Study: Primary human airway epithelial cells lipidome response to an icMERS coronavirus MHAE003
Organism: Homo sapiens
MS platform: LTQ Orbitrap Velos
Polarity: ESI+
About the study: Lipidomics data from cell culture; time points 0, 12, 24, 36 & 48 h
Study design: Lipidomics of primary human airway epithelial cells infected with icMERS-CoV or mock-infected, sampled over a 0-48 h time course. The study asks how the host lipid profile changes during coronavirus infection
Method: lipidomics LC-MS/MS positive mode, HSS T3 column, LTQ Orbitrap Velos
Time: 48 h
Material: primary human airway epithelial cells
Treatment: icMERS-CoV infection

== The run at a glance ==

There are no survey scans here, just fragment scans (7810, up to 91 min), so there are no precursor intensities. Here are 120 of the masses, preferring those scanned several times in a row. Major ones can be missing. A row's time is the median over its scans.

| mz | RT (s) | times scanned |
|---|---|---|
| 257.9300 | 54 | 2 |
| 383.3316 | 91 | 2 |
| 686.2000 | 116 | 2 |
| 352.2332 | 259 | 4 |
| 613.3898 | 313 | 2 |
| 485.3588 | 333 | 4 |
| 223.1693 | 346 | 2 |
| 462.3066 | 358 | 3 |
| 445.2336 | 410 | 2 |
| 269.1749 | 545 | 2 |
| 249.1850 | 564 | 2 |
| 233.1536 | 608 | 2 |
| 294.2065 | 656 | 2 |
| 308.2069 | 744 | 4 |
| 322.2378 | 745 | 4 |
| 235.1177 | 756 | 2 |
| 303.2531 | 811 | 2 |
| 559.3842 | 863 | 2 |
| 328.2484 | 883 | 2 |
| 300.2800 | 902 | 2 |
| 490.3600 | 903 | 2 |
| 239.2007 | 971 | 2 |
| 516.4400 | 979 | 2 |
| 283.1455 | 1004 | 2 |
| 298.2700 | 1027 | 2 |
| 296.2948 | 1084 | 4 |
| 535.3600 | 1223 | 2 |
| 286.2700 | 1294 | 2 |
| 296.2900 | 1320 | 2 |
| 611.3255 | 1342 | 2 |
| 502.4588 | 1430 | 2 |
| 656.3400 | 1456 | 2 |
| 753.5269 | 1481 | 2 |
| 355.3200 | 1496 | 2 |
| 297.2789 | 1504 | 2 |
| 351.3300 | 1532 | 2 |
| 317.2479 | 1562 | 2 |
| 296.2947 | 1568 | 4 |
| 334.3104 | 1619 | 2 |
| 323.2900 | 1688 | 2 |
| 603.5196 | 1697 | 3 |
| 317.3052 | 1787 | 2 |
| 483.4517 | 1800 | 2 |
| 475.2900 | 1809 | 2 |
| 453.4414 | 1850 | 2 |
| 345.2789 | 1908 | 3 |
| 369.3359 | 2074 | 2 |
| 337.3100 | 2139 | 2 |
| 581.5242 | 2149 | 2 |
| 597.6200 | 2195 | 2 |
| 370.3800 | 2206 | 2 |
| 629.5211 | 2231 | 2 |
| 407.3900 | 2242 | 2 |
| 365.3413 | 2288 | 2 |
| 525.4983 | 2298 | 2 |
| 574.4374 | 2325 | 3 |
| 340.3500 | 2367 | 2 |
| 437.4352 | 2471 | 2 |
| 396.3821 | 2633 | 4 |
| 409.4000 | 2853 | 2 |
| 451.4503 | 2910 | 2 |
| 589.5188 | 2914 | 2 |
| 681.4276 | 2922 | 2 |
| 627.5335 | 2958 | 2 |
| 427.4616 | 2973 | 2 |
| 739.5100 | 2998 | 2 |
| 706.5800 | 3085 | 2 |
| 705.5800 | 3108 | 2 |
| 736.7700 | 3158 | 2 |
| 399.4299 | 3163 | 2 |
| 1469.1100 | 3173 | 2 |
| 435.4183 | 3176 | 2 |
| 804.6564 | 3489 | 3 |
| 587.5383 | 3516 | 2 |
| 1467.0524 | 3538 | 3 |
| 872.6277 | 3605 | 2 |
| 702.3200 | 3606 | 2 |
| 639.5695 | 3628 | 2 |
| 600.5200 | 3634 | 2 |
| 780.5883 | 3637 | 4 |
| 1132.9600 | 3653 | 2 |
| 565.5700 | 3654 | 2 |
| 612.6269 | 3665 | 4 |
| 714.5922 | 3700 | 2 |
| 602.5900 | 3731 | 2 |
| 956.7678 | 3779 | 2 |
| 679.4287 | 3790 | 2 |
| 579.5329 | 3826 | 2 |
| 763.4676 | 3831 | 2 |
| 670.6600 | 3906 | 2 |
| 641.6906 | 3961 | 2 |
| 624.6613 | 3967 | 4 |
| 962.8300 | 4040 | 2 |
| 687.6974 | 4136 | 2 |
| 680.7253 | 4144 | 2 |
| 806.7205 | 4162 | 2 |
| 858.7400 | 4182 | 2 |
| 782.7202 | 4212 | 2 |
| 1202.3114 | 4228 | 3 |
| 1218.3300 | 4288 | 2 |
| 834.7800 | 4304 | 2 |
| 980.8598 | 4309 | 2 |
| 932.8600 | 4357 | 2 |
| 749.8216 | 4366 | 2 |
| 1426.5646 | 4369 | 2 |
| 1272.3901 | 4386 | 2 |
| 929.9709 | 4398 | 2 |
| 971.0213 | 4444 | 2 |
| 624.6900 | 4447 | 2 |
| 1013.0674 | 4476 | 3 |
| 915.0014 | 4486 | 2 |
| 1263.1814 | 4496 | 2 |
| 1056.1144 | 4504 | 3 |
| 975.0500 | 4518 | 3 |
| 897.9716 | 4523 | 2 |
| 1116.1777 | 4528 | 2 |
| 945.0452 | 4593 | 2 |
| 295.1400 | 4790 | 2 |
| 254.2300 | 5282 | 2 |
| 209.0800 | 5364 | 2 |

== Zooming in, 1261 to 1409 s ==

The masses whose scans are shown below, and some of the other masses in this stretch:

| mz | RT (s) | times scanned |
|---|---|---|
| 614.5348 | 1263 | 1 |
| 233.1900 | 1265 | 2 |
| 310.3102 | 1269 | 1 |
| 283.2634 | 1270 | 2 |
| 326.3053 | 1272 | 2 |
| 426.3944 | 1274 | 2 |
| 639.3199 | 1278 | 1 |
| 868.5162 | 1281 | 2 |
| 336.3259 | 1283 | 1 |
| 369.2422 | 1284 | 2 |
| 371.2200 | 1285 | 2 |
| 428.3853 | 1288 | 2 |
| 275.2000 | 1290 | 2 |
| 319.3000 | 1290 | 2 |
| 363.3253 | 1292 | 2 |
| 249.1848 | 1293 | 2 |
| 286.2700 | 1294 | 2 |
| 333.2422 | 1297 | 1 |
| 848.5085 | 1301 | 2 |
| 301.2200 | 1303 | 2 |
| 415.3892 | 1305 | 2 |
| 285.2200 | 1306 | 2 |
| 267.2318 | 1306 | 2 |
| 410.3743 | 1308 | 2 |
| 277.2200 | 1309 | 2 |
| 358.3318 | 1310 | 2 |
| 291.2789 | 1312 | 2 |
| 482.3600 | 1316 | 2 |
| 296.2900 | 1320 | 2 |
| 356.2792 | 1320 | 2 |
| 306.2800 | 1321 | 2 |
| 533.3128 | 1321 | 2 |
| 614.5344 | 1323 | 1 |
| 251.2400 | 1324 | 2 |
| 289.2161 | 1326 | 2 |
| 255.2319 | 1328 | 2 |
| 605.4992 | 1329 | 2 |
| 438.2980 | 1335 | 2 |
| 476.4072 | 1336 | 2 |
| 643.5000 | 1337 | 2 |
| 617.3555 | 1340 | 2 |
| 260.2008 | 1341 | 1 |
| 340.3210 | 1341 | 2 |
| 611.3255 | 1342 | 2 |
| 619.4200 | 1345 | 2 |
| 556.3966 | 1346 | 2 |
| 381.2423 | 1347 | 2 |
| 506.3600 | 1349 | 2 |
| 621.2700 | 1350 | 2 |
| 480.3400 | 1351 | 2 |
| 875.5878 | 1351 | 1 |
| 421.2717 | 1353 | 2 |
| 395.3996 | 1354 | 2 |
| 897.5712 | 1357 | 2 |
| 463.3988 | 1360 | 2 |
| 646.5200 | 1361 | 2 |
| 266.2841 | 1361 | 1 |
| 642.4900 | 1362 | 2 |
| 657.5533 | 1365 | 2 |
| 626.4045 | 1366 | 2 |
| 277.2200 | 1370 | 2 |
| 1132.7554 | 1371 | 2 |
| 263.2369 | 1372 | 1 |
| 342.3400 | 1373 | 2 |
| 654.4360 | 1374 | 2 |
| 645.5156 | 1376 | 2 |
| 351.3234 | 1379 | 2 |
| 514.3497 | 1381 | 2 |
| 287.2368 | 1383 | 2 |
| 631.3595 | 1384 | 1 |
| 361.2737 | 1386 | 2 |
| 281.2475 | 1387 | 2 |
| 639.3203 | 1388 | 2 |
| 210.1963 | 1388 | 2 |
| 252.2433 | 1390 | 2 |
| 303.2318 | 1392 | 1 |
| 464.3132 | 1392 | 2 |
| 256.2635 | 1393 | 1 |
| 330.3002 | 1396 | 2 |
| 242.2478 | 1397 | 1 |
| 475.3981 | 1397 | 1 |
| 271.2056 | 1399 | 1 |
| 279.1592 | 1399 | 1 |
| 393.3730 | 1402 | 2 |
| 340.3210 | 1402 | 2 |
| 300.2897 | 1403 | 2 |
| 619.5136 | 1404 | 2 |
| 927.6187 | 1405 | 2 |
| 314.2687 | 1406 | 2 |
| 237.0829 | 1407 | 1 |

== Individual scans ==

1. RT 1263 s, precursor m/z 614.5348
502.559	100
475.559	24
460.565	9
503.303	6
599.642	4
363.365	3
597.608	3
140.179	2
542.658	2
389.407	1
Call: Reads as inorganic or metal-containing ion. This scan alone may not settle the call. (p = 0.78)

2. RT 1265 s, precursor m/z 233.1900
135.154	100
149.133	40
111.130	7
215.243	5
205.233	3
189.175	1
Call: The ion is C16H25O+. This scan alone may not settle the call. Some main peaks are unassigned, so the spectrum may be mixed.

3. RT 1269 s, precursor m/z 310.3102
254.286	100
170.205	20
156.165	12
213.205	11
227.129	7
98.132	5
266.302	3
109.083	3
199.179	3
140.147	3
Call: Ion formula probably C20H40NO+. This scan alone may not settle the call.

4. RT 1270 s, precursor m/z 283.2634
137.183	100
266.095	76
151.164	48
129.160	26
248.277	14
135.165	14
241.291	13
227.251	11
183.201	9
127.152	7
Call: The ion is C18H35O2+. This scan alone may not settle the call. Some main peaks are unassigned, so the spectrum may be mixed.

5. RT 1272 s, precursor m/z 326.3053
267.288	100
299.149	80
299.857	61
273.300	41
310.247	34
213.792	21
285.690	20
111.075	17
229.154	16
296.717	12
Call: The ion is C20H40NO2+. Some main peaks are unassigned, so the spectrum may be mixed.

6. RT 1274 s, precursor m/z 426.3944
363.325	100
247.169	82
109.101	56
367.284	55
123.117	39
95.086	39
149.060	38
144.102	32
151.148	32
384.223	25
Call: Ion formula probably C26H52NO3+. This scan alone may not settle the call. (p = 0.65).
Peak formulas, by exact mass:
  363.325 = C24H43O2+
  151.148 = C11H19+
  144.102 = C7H14NO2+
  123.117 = C9H15+
  109.101 = C8H13+
  95.086 = C7H11+

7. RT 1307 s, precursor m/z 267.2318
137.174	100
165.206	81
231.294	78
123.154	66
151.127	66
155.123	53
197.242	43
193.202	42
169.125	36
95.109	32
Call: The ion is C17H31O2+. This scan alone may not settle the call. Some main peaks are unassigned, so the spectrum may be mixed.

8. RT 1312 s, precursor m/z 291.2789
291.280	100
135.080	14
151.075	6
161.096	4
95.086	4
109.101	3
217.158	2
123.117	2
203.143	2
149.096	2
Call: Fragments with one fitting formula: 123.117 C9H15+, 109.101 C8H13+, 95.086 C7H11+.

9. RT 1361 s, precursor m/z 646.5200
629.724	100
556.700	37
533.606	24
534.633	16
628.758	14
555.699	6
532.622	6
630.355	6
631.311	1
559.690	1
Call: Reads as inorganic or metal-containing ion. This scan alone may not settle the call. (p = 0.76)

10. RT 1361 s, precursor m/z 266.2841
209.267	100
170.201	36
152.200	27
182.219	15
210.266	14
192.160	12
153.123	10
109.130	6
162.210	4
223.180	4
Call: Ion formula probably C18H36N+. Some main peaks are unassigned, so the spectrum may be mixed.

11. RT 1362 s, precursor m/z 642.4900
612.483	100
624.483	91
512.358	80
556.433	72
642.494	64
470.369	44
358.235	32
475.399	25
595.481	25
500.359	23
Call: Ion C36H68NO8+; neutral C36H67NO8, RDBE 4; structure open.
Peak formulas, by exact mass:
  642.494 = precursor
  624.483 = C36H66NO7+ (loss of H2O)
  612.483 = C35H66NO7+ (loss of CH2O)
  595.481 = C35H65NO6+•
  512.358 = C28H50NO7+
  500.359 = C27H50NO7+
  475.399 = C27H55O6+

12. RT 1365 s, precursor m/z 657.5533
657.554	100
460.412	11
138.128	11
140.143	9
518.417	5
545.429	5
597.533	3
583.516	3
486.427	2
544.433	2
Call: Reads as inorganic or metal-containing ion. This scan alone may not settle the call. (p = 0.76)

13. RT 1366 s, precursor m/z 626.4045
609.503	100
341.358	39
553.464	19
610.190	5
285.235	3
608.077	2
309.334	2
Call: The ion is C37H56NO7+. This scan alone may not settle the call. Some main peaks are unassigned, so the spectrum may be mixed.

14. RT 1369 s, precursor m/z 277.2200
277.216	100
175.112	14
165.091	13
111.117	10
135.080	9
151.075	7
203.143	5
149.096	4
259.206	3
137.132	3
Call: Not annotated.

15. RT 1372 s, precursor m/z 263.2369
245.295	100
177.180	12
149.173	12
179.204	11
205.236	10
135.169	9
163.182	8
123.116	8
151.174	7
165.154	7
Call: Ion formula probably C18H31O+. This scan alone may not settle the call. Some main peaks are unassigned, so the spectrum may be mixed.

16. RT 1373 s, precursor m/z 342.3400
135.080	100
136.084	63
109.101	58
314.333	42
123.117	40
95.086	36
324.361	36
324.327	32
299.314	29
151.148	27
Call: Fragments with one fitting formula: 123.117 C9H15+, 109.101 C8H13+, 95.086 C7H11+.

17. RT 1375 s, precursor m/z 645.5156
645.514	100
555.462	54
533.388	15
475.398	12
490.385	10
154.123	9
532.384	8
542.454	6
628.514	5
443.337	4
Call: Reads as inorganic or metal-containing ion. This scan alone may not settle the call. (p = 0.57)

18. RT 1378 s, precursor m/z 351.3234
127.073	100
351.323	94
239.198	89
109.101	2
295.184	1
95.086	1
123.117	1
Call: Ion C19H39N6+, likely [M+H]+ of C19H38N6; structure open. (p = 0.84). Class: Triazines.
Peak formulas, by exact mass:
  351.323 = precursor
  239.198 = C11H23N6+
Structure candidates for C19H38N6 [M+H]+, most likely first:
  CC(C)(C)CC(C)(C)Nc1nc(N)nc(NC(C)(C)CC(C)(C)C)n1 (in silico) (16%)
  2-N,4-N-bis(2-ethylhexyl)-1,3,5-triazine-2,4,6-triamine, CCCCC(CC)CNc1nc(N)nc(NCC(CC)CCCC)n1 (3%)
  none of these (81%)

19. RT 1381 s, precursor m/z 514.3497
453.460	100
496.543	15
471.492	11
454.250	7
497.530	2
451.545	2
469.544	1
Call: Ion formula probably C24H53NO8P+. This scan alone may not settle the call. Some main peaks are unassigned, so the spectrum may be mixed.

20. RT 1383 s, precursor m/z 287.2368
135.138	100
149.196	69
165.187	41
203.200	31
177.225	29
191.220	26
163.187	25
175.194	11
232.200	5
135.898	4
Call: The ion is C20H31O+. This scan alone may not settle the call. Some main peaks are unassigned, so the spectrum may be mixed.

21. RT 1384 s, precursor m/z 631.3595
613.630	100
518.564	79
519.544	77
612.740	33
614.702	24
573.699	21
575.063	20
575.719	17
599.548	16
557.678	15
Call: Ion formula probably C37H52NaO7+. This ion alone may not settle the call.

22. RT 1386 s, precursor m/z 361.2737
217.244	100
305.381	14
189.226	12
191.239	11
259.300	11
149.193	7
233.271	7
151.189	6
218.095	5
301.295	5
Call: The ion is C23H37O3+. This scan alone may not settle the call. Some main peaks are unassigned, so the spectrum may be mixed.

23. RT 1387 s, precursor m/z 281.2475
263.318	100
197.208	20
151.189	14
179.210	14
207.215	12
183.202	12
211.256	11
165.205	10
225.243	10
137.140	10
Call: The ion is C18H33O2+. This scan alone may not settle the call. Some main peaks are unassigned, so the spectrum may be mixed.

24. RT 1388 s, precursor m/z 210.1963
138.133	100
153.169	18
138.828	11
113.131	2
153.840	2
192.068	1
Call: The ion is C12H24N3+. This scan alone may not settle the call. Some main peaks are unassigned, so the spectrum may be mixed.

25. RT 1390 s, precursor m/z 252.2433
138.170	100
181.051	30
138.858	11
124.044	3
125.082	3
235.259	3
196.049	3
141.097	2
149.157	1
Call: The ion is C15H30N3+. This scan alone may not settle the call. Some main peaks are unassigned, so the spectrum may be mixed.

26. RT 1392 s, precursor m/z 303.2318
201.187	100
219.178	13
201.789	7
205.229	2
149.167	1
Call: The ion is C20H31O2+. This scan alone may not settle the call.

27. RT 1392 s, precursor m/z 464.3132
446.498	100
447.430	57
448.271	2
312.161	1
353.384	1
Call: The ion is C23H47NO6P+. This scan alone may not settle the call. Some main peaks are unassigned, so the spectrum may be mixed.

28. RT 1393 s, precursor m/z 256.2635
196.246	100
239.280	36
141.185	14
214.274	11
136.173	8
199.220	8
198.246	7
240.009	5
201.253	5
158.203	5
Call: Ion formula probably C16H34NO+. This scan alone may not settle the call.

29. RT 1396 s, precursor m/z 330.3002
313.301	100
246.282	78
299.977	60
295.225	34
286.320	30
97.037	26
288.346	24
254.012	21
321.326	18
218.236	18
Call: The ion is C19H40NO3+. This scan alone may not settle the call. Some main peaks are unassigned, so the spectrum may be mixed.

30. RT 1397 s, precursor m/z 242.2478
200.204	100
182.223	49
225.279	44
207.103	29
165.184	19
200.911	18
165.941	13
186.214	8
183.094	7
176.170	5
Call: Ion formula probably C15H32NO+. This scan alone may not settle the call. Some main peaks are unassigned, so the spectrum may be mixed.

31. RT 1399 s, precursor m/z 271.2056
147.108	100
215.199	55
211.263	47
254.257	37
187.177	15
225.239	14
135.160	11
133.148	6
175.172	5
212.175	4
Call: The ion is C19H27O+. This scan alone may not settle the call. Some main peaks are unassigned, so the spectrum may be mixed.

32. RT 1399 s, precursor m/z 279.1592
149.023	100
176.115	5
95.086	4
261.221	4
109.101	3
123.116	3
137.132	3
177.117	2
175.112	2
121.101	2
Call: [M+H]+ of C16H22O4; a weak lead is Dibutyl phthalate, CCCCOC(=O)c1ccccc1C(=O)OCCCC or something close to it. (p = 0.50). Class: Benzene and substituted derivatives.
Peak formulas, by exact mass:
  149.023 = C8H5O3+
  95.086 = C7H11+

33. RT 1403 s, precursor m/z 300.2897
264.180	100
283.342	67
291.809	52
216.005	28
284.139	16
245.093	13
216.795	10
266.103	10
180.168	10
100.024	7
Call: The ion is C18H38NO2+. Some main peaks are unassigned, so the spectrum may be mixed.

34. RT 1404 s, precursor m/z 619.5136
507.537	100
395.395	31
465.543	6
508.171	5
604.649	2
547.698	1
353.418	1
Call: Reads as inorganic or metal-containing ion. (p = 0.80)

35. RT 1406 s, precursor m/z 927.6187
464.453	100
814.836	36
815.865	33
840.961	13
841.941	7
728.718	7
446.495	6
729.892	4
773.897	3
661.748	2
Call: Tentatively the lipid LPE O-18:2 (C23H46NO6P, [2M+H]+). This ion alone may not settle the call. (p = 0.52)

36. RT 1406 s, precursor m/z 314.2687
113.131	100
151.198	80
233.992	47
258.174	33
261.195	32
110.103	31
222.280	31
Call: Ion formula probably C18H36NO3+. Some main peaks are unassigned, so the spectrum may be mixed.

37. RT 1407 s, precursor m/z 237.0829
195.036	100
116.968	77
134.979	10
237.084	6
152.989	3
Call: Reads as inorganic or metal-containing ion. (p = 0.93)

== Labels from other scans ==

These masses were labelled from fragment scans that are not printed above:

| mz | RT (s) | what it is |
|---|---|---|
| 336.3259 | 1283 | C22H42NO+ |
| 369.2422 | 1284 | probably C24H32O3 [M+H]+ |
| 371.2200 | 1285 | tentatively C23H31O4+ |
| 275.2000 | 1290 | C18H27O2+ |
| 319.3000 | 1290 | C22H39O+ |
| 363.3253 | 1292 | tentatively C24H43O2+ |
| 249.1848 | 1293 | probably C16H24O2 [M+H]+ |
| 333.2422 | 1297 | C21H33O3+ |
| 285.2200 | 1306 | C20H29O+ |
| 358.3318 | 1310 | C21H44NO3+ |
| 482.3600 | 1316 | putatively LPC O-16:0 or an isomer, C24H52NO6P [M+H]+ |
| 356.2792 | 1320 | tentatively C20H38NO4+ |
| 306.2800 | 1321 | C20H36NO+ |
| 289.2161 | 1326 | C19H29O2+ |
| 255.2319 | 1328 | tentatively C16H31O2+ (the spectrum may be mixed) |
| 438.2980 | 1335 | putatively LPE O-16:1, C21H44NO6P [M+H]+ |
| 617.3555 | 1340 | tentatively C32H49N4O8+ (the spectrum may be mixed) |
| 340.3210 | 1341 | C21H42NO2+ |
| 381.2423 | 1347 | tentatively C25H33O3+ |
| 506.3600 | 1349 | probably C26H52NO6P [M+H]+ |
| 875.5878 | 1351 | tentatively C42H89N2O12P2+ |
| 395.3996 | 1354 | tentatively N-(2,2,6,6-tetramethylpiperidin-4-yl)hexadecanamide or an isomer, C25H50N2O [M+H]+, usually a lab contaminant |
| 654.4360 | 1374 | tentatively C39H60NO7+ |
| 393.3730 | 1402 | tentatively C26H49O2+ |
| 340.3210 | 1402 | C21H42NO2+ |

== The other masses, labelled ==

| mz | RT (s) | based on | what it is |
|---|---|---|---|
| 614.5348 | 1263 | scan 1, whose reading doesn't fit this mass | no label |
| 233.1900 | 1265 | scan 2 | probably C16H25O+ (the spectrum may be mixed) |
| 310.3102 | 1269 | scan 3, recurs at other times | tentatively C20H40NO+ (perhaps background, or a peak's tail) |
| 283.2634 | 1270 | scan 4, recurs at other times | probably C18H35O2+ (the spectrum may be mixed) (perhaps background, or a peak's tail) |
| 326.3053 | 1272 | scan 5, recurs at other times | probably C20H40NO2+ (the spectrum may be mixed) (perhaps background, or a peak's tail) |
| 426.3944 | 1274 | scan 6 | tentatively C26H52NO3+ |
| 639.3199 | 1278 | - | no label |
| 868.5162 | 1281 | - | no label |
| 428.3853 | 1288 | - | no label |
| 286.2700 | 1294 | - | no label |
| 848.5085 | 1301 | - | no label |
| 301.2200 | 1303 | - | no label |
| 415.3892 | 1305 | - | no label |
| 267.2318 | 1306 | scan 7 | probably C17H31O2+ (the spectrum may be mixed) |
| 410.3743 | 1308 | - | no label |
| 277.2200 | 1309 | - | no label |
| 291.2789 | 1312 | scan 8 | no label |
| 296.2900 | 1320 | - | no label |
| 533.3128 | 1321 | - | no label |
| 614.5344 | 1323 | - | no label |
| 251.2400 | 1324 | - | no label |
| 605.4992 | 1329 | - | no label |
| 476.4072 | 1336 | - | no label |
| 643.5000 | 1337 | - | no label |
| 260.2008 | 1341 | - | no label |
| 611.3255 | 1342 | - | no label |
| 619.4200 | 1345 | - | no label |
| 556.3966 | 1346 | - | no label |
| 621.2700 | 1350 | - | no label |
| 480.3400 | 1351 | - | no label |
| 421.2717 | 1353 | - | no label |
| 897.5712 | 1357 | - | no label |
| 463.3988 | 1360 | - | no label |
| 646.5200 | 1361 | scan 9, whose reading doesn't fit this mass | no label |
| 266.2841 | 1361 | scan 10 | tentatively C18H36N+ (the spectrum may be mixed) |
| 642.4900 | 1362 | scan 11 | C36H68NO8+ |
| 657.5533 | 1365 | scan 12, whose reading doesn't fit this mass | no label |
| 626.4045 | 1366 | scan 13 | probably C37H56NO7+ (the spectrum may be mixed) |
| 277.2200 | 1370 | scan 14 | no label |
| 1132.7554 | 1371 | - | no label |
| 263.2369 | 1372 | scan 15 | tentatively C18H31O+ (the spectrum may be mixed) |
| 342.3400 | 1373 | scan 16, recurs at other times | no label (perhaps background, or a peak's tail) |
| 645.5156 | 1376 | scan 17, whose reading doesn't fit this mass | no label |
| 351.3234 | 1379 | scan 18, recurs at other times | probably C19H38N6 [M+H]+ (perhaps background, or a peak's tail) |
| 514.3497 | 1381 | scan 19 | tentatively C24H53NO8P+ (the spectrum may be mixed) |
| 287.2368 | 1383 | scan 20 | probably C20H31O+ (the spectrum may be mixed) |
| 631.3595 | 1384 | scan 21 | tentatively C37H52NaO7+ |
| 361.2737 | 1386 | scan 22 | probably C23H37O3+ (the spectrum may be mixed) |
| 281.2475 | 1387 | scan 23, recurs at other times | probably C18H33O2+ (the spectrum may be mixed) (perhaps background, or a peak's tail) |
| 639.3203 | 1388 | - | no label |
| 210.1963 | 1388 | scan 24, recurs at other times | probably C12H24N3+ (the spectrum may be mixed) (perhaps background, or a peak's tail) |
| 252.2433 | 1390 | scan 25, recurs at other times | probably C15H30N3+ (the spectrum may be mixed) (perhaps background, or a peak's tail) |
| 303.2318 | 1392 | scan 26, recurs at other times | probably C20H31O2+ (perhaps background, or a peak's tail) |
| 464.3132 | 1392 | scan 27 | probably C23H47NO6P+ (the spectrum may be mixed) |
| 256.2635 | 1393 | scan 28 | tentatively C16H34NO+ |
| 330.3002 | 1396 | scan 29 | probably C19H40NO3+ (the spectrum may be mixed) |
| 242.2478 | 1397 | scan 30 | tentatively C15H32NO+ (the spectrum may be mixed) |
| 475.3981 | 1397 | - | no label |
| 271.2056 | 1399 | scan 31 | probably C19H27O+ (the spectrum may be mixed) |
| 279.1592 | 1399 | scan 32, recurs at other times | tentatively Dibutyl phthalate or an isomer, C16H22O4 [M+H]+, usually a lab contaminant (perhaps background, or a peak's tail) |
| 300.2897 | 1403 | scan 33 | probably C18H38NO2+ (the spectrum may be mixed) |
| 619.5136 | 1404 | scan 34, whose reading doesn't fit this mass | no label |
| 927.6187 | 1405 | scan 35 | tentatively LPE O-18:2, C23H46NO6P [2M+H]+ |
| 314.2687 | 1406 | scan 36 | tentatively C18H36NO3+ (the spectrum may be mixed) |
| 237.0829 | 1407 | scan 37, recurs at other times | probably an inorganic or metal-containing ion (perhaps background, or a peak's tail) |